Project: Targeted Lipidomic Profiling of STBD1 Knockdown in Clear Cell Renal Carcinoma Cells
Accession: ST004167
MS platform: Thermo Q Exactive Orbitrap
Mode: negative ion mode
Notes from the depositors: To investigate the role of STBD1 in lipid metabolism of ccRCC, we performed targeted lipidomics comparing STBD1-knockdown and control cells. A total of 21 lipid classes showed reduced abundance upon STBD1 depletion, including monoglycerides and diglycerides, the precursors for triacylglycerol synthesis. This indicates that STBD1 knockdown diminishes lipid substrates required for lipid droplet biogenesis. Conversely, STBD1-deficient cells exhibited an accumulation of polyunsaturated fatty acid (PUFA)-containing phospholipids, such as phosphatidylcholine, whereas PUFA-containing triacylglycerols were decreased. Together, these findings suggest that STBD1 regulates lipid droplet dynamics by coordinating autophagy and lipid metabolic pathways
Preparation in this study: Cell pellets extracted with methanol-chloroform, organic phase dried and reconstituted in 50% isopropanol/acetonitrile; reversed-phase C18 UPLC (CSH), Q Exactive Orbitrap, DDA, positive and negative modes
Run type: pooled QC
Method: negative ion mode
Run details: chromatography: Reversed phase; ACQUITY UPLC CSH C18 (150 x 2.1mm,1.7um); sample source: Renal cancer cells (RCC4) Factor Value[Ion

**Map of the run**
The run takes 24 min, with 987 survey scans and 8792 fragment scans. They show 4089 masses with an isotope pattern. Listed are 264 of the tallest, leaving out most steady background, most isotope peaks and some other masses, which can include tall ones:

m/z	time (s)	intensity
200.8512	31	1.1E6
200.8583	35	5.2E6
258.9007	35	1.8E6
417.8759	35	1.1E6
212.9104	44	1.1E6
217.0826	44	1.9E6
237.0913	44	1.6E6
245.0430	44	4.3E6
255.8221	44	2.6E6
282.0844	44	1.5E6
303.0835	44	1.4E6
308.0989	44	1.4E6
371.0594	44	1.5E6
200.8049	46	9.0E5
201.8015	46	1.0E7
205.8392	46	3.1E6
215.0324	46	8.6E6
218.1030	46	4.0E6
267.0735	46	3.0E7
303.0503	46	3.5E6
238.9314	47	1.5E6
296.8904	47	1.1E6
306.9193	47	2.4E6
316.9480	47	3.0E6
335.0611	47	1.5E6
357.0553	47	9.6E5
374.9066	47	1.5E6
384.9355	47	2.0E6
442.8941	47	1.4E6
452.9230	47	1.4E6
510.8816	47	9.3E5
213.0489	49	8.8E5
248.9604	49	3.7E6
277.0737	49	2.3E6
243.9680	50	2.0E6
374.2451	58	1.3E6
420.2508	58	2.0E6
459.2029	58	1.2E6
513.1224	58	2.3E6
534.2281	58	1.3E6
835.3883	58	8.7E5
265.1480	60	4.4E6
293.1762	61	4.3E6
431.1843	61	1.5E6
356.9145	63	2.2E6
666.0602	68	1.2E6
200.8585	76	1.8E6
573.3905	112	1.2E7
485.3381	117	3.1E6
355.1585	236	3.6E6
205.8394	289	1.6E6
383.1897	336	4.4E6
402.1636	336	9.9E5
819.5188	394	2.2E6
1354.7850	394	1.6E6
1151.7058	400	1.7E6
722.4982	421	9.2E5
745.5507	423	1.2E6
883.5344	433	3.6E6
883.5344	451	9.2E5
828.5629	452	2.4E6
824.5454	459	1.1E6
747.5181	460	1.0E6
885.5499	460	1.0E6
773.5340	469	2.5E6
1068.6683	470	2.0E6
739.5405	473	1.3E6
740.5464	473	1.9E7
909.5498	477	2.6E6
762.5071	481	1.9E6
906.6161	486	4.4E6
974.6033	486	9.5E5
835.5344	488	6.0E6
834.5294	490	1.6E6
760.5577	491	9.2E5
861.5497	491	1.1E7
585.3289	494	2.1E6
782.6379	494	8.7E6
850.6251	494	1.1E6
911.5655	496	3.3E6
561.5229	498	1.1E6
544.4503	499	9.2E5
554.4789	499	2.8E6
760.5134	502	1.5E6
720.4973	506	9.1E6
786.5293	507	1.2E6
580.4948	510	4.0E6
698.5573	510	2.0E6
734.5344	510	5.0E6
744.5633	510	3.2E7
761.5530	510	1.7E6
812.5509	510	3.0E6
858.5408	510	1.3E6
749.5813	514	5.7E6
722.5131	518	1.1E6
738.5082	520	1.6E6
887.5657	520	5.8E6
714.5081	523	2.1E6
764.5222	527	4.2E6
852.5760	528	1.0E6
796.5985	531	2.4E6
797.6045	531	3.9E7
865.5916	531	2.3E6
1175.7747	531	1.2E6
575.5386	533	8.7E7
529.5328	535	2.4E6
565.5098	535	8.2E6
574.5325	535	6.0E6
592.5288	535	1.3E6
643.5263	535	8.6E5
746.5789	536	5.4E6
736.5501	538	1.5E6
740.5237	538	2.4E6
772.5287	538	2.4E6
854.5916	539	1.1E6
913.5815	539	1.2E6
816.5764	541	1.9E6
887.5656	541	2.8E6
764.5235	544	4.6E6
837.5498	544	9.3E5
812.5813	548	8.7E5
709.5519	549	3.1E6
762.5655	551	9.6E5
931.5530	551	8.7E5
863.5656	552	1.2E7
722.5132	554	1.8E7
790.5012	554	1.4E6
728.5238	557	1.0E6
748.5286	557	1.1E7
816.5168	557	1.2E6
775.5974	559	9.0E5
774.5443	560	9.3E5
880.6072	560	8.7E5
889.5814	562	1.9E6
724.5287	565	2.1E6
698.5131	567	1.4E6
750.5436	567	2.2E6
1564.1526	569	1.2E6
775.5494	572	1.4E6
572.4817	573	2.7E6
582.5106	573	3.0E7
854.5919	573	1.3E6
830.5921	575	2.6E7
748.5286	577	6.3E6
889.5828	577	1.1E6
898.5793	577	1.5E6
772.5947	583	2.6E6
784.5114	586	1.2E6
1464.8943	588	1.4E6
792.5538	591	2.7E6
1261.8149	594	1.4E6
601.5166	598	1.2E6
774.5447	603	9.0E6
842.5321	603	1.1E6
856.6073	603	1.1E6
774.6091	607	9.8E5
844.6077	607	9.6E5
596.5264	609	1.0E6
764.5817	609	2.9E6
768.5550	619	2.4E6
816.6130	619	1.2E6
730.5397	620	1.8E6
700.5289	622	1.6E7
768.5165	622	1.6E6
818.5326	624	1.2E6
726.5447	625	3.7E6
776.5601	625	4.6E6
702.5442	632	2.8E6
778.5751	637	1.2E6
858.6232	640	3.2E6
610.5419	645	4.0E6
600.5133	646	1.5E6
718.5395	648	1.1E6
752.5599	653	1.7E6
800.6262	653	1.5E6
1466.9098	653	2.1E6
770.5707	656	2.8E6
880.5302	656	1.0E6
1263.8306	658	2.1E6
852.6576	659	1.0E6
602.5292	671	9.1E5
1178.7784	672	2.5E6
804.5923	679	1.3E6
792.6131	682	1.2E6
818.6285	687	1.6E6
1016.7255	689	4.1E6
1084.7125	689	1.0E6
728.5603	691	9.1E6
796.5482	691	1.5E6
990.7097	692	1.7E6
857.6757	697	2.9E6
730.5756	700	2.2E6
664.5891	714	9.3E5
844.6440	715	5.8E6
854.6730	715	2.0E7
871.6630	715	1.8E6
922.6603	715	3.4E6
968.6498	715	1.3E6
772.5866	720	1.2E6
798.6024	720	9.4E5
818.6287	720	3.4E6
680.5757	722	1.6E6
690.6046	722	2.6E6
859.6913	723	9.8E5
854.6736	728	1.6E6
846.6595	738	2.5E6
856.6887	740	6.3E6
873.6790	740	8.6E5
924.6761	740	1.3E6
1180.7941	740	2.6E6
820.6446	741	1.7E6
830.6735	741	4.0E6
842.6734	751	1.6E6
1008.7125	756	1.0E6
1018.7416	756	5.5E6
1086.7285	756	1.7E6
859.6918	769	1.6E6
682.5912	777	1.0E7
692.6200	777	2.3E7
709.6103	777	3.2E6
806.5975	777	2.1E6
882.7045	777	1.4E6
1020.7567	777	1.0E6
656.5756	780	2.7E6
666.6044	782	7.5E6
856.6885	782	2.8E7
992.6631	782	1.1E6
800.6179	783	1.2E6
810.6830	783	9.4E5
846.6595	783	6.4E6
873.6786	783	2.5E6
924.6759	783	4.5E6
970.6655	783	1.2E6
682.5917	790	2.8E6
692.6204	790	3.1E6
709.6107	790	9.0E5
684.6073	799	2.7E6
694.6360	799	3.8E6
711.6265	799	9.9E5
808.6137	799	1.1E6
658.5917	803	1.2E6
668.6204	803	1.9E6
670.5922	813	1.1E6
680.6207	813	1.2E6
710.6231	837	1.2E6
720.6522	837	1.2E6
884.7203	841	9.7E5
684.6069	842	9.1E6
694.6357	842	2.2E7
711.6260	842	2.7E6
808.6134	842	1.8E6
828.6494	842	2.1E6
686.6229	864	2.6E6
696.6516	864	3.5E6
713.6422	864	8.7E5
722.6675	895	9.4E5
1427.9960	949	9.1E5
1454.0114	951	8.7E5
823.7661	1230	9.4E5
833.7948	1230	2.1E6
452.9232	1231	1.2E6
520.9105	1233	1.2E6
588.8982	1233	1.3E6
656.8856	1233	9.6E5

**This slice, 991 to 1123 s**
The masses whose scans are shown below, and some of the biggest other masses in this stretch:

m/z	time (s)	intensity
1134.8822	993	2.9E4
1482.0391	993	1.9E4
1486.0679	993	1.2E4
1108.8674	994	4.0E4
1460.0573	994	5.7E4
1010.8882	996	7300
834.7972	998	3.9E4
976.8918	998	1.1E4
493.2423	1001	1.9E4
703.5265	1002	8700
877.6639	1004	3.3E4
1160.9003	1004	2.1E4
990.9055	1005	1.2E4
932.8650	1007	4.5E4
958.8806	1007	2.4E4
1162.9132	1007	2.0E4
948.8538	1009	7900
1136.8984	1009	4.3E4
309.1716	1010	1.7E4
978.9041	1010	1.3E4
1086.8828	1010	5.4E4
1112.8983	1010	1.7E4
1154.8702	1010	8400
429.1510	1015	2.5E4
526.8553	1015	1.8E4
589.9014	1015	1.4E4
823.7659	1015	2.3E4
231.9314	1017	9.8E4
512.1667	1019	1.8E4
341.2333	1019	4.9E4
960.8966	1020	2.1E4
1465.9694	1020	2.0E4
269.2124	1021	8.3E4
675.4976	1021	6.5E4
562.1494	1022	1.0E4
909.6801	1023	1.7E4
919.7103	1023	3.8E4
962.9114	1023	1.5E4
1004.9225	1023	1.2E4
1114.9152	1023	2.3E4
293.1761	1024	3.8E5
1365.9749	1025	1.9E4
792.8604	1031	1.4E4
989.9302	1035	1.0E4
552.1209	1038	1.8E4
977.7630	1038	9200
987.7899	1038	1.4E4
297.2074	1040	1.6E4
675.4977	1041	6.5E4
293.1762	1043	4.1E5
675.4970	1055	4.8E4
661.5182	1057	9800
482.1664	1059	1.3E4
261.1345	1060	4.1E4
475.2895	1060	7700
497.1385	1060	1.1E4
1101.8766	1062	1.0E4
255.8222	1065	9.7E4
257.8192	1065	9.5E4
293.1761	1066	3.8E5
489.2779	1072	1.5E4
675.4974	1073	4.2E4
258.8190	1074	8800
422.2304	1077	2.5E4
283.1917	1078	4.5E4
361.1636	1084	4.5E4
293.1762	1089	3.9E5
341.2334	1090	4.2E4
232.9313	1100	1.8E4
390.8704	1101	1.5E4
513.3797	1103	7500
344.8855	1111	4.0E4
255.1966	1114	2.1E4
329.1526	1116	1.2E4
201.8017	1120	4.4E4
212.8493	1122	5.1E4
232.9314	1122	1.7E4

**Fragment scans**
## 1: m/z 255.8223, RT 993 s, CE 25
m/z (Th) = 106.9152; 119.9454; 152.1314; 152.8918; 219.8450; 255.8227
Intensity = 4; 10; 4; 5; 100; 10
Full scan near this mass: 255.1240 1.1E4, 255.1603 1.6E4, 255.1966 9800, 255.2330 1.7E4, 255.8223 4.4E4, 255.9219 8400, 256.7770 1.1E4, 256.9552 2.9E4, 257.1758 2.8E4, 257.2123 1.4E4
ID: Likely inorganic or metal-containing ion. (p = 0.65)

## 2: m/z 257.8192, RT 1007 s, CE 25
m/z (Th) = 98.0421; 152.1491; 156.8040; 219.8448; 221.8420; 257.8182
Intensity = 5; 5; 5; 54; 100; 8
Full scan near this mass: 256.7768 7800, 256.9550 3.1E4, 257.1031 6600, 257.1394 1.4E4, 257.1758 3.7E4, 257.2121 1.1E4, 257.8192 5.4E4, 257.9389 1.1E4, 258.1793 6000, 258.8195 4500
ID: Likely inorganic or metal-containing ion. (p = 0.65)

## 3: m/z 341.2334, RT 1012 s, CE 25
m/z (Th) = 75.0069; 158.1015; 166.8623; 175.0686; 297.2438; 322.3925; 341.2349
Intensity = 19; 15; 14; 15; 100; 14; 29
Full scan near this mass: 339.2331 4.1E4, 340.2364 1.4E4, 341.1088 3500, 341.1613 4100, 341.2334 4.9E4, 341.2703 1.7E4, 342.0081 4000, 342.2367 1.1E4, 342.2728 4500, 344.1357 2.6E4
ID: Ion formula probably C19H33O5-. (p = 0.81)

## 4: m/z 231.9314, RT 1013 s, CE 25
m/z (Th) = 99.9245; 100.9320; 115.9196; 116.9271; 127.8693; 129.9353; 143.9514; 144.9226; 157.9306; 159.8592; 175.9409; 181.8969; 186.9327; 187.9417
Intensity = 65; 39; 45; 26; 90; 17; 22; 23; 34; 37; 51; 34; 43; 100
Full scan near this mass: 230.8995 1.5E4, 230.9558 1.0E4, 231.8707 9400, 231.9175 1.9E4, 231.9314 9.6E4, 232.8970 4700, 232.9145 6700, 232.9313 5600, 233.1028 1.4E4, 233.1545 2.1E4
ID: Likely inorganic or metal-containing ion. (p = 0.80)

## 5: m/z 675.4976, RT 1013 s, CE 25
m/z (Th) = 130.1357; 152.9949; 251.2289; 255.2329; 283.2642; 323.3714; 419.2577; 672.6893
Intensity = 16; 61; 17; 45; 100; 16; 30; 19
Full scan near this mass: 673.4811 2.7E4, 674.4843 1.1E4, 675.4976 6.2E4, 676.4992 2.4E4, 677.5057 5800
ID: Level 3: PA 16:0_18:0 | C37H73O8P | [M-H]-.

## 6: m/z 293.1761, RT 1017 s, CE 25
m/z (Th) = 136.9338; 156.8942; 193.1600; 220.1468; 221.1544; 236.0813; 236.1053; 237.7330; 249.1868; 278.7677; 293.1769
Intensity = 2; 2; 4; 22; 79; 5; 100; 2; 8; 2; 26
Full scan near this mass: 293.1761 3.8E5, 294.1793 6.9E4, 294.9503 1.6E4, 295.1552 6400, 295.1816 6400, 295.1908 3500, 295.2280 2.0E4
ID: The ion is C17H25O4-. (p = 1.00)

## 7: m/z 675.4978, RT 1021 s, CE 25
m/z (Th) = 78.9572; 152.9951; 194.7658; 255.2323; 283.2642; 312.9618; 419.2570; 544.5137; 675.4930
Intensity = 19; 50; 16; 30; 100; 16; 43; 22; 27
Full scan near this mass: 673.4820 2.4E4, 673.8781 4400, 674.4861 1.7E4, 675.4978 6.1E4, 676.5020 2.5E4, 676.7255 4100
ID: Level 3: PA 16:0_18:0 | C37H73O8P | [M-H]-.

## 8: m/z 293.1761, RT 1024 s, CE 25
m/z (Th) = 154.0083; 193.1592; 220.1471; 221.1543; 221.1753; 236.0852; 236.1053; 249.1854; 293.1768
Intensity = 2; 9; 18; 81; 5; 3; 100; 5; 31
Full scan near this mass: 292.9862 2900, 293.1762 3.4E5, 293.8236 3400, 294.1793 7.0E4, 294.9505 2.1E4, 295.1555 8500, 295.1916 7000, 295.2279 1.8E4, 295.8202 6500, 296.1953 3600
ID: The ion is C17H25O4-. (p = 1.00)

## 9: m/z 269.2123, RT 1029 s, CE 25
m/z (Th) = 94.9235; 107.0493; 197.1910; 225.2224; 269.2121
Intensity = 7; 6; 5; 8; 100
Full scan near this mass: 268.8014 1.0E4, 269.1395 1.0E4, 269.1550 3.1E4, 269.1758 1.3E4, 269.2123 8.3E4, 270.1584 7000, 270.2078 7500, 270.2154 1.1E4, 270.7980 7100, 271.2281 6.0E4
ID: The ion is C16H29O3-. (p = 0.92)

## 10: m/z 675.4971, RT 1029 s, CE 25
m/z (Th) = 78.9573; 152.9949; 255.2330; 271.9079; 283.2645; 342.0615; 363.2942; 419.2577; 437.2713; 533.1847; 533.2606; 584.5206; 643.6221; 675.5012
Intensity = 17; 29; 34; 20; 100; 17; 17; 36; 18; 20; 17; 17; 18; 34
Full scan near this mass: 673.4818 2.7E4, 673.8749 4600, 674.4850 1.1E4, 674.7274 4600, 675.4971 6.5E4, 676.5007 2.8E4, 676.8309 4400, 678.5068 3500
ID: Lipid: PA 16:0_18:0 (C37H73O8P, [M-H]-). The spectrum gives chain length, not branching or attachment site.

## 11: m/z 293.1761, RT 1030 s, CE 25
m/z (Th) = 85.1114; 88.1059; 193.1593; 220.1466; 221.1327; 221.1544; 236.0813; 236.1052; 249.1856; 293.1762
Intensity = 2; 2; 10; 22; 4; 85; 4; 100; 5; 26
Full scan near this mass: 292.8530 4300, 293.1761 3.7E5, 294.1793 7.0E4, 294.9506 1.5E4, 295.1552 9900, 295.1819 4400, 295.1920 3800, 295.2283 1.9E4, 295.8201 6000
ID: The ion is C17H25O4-. (p = 1.00)

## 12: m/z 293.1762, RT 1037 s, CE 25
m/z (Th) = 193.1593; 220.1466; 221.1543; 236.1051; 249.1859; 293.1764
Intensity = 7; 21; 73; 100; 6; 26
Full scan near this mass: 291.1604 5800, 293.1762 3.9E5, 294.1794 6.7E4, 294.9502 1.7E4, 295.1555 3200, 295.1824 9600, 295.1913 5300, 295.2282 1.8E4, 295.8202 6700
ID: The ion is C17H25O4-. (p = 1.00)

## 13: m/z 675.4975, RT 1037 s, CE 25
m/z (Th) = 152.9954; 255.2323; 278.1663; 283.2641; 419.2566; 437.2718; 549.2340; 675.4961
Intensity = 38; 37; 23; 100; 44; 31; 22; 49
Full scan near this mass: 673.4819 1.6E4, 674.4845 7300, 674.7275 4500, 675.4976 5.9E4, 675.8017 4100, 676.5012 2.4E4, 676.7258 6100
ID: Level 3: PA 16:0_18:0 | C37H73O8P | [M-H]-.

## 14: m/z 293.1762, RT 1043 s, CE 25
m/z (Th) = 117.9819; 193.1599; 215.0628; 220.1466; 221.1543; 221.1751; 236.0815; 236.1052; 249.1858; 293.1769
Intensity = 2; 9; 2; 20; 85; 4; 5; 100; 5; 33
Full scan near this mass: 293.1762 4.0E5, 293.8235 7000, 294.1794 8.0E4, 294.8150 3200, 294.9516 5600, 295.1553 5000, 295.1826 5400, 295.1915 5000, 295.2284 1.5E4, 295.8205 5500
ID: The ion is C17H25O4-. (p = 1.00)

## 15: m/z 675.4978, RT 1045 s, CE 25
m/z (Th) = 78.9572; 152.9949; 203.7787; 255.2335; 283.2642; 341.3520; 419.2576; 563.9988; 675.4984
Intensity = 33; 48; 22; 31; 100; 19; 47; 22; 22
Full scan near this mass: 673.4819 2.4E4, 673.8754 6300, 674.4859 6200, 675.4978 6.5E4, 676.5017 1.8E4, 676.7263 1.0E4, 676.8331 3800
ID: PA 16:0_18:0, C37H73O8P, [M-H]-; phosphatidic acid by its class-specific fragments.

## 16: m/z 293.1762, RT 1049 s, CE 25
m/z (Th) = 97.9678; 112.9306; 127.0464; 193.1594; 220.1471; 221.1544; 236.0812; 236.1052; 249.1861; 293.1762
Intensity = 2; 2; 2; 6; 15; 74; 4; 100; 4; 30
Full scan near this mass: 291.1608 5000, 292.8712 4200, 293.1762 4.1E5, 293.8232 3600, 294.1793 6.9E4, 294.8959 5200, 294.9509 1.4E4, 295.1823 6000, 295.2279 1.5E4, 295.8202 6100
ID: The ion is C17H25O4-. (p = 1.00)

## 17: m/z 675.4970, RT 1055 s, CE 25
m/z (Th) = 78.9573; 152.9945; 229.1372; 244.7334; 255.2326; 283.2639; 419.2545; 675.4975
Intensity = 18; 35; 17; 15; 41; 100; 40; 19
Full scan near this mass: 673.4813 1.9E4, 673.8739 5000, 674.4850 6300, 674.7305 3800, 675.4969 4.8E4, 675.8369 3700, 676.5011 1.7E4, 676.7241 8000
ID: phosphatidic acid; PA 16:0_18:0; C37H73O8P; [M-H]-.

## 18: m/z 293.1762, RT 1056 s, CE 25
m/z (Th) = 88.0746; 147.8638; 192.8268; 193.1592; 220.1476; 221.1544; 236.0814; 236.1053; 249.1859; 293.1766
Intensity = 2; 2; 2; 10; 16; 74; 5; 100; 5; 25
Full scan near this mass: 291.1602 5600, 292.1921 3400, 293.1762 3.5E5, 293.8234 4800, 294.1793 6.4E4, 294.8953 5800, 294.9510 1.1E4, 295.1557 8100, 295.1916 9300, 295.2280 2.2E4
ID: The ion is C17H25O4-. (p = 1.00)

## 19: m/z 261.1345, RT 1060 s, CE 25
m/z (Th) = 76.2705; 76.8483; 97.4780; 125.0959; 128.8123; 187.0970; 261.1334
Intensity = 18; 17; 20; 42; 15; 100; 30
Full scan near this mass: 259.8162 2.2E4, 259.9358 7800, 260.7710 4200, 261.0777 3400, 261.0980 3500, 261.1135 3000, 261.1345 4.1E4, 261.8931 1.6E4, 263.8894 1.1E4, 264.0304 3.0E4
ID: The ion is C12H21O6-.

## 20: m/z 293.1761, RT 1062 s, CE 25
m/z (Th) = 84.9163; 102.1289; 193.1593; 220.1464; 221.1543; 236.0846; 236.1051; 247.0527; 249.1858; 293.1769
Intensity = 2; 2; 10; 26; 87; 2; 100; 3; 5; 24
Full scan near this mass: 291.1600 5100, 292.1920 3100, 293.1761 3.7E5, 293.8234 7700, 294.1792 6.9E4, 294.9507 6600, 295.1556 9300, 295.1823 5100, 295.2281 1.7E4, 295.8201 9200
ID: The ion is C17H25O4-. (p = 1.00)

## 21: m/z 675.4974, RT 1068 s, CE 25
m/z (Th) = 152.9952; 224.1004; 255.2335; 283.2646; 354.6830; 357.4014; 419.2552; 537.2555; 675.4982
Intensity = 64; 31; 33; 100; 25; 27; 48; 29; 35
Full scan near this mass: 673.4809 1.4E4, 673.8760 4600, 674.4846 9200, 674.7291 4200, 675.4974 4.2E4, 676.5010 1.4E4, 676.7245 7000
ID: Fragments are those of a phosphatidic acid. Mass fits PA 16:0_18:0, C37H73O8P, as [M-H]-. The spectrum gives chain length, not branching or attachment site.

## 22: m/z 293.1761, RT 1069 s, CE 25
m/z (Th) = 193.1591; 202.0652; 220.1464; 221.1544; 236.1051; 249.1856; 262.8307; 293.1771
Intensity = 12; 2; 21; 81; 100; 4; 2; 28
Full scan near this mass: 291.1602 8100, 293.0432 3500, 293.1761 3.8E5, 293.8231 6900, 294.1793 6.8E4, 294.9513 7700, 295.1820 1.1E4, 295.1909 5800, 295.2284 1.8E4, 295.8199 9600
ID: The ion is C17H25O4-. (p = 1.00)

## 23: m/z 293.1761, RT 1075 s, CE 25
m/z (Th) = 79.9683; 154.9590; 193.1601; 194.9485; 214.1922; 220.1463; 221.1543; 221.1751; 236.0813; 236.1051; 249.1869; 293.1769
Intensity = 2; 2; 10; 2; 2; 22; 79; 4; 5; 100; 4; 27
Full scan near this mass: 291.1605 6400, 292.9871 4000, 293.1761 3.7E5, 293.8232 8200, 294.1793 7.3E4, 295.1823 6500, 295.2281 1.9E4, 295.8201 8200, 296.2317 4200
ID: The ion is C17H25O4-. (p = 1.00)

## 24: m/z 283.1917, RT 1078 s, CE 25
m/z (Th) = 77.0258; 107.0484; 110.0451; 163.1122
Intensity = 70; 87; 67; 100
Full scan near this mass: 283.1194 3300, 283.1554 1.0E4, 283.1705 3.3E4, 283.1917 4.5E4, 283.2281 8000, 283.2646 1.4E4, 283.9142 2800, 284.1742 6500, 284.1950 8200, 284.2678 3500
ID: The ion is C16H27O4-. The spectrum may be mixed.

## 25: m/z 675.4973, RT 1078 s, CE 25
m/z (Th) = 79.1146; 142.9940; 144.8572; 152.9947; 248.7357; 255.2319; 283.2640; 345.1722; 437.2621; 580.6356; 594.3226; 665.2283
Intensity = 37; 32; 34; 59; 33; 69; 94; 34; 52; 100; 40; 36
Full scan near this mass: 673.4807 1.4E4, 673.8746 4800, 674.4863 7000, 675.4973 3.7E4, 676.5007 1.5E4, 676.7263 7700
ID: Lipid: PA 16:0_18:0 (C37H73O8P, [M-H]-).

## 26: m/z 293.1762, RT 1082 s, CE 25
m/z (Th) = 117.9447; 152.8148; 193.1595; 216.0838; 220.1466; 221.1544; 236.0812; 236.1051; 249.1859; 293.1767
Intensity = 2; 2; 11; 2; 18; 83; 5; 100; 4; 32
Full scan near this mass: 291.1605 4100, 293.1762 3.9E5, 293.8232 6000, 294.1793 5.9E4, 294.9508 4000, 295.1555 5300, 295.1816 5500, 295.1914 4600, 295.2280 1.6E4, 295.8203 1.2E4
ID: The ion is C17H25O4-. (p = 1.00)

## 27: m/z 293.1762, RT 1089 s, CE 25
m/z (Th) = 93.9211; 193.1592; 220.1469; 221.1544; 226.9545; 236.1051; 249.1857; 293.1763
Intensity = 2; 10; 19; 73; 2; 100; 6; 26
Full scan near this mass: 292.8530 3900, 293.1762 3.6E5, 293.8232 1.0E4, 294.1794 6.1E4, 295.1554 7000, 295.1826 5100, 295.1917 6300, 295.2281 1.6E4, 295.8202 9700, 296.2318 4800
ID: The ion is C17H25O4-. (p = 1.00)

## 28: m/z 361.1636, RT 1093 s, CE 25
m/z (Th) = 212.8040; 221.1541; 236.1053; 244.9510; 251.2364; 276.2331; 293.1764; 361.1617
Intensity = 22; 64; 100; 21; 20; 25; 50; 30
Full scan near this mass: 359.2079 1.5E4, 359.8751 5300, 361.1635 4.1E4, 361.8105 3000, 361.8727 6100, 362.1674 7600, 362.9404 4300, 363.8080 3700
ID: Ion C18H26NaO6-, likely [M-H+HCOONa]- of C17H26O4; structure open. This ion alone may not settle the call. (p = 0.91)

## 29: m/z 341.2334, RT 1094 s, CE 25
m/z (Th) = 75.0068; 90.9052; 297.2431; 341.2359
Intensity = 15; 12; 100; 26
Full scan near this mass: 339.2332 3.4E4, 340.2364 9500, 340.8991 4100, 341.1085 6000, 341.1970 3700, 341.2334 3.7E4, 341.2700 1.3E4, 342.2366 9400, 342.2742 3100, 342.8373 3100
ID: The ion is C19H33O5-. (p = 0.96)

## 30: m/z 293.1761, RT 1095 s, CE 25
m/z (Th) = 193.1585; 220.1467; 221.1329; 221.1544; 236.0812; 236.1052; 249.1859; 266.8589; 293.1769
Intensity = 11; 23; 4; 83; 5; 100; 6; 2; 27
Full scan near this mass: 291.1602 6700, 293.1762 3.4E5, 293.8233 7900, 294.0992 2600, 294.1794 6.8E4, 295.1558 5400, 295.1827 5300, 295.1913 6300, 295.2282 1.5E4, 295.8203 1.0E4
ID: The ion is C17H25O4-. (p = 1.00)

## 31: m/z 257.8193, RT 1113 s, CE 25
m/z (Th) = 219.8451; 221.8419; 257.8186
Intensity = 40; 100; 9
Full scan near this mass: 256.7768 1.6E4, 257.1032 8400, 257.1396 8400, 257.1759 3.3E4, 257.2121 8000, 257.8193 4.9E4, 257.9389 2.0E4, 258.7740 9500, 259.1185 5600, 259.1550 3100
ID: Likely inorganic or metal-containing ion. (p = 0.80)

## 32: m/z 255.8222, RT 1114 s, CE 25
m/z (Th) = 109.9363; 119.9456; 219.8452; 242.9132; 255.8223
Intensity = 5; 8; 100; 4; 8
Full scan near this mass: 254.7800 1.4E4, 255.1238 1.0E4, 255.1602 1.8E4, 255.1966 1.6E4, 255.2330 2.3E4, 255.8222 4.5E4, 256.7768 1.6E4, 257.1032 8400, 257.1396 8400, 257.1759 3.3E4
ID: Likely inorganic or metal-containing ion. (p = 0.65)

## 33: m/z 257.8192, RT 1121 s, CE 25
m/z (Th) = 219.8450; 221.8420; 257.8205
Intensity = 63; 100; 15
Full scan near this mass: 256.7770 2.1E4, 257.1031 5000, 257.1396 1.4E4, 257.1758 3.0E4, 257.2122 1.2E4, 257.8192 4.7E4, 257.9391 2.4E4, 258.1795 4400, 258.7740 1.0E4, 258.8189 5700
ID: Likely inorganic or metal-containing ion. (p = 0.80)

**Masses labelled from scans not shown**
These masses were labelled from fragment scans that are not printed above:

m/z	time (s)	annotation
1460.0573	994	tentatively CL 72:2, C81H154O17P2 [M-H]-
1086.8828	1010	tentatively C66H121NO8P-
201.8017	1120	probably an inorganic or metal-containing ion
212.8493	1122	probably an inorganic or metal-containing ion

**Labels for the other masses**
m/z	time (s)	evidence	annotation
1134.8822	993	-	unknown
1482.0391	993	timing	probably [M+Na-2H]- of the molecule that gives 1460.0573 (tentatively CL 72:2)
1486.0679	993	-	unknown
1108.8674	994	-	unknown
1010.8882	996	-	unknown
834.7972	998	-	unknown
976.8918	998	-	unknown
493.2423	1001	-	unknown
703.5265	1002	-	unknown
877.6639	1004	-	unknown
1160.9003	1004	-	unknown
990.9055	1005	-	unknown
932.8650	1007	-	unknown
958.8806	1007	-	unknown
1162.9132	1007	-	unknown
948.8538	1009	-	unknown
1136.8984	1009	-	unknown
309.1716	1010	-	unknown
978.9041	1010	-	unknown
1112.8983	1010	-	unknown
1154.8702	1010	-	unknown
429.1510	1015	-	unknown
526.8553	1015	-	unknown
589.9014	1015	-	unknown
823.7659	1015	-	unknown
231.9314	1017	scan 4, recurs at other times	probably an inorganic or metal-containing ion (perhaps background, or a peak's tail)
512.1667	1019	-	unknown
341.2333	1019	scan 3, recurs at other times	tentatively C19H33O5- (perhaps background, or a peak's tail)
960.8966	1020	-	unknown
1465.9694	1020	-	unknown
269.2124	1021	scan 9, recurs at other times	C16H29O3- (perhaps background, or a peak's tail)
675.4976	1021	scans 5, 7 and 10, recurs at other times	PA 16:0_18:0, C37H73O8P [M-H]- (perhaps background, or a peak's tail)
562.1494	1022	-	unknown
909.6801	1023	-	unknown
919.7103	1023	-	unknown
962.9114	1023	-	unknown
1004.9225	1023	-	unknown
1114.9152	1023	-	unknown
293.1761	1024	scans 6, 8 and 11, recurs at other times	C17H25O4- (perhaps background, or a peak's tail)
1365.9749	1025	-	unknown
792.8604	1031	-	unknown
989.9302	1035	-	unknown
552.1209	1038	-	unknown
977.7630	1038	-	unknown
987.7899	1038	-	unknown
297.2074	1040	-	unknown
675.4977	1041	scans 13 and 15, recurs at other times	PA 16:0_18:0, C37H73O8P [M-H]- (perhaps background, or a peak's tail)
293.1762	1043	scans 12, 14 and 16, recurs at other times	C17H25O4- (perhaps background, or a peak's tail)
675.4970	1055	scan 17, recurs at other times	PA 16:0_18:0, C37H73O8P [M-H]- (perhaps background, or a peak's tail)
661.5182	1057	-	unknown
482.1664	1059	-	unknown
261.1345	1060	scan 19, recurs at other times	probably C12H21O6- (perhaps background, or a peak's tail)
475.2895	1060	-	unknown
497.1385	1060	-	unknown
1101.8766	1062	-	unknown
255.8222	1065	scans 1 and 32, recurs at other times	probably an inorganic or metal-containing ion (perhaps background, or a peak's tail)
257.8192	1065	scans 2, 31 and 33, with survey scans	probably an isotope peak of 255.8222
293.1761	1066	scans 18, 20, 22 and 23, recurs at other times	C17H25O4- (perhaps background, or a peak's tail)
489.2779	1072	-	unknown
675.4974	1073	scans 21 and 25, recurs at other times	PA 16:0_18:0, C37H73O8P [M-H]- (perhaps background, or a peak's tail)
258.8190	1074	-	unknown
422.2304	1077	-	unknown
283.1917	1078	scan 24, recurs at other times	probably C16H27O4- (the spectrum may be mixed) (perhaps background, or a peak's tail)
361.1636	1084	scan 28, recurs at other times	probably C17H26O4 [M-H+HCOONa]- (perhaps background, or a peak's tail)
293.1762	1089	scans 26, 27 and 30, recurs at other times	C17H25O4- (perhaps background, or a peak's tail)
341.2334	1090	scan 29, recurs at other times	C19H33O5- (perhaps background, or a peak's tail)
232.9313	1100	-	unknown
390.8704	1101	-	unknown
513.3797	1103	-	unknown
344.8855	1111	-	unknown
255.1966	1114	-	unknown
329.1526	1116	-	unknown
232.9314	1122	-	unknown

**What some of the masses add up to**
- At 994 s, 2 masses probably come from one molecule, tentatively CL 72:2 (C81H154O17P2): 1460.0573 [M-H]- and 1482.0391 [M+Na-2H]-.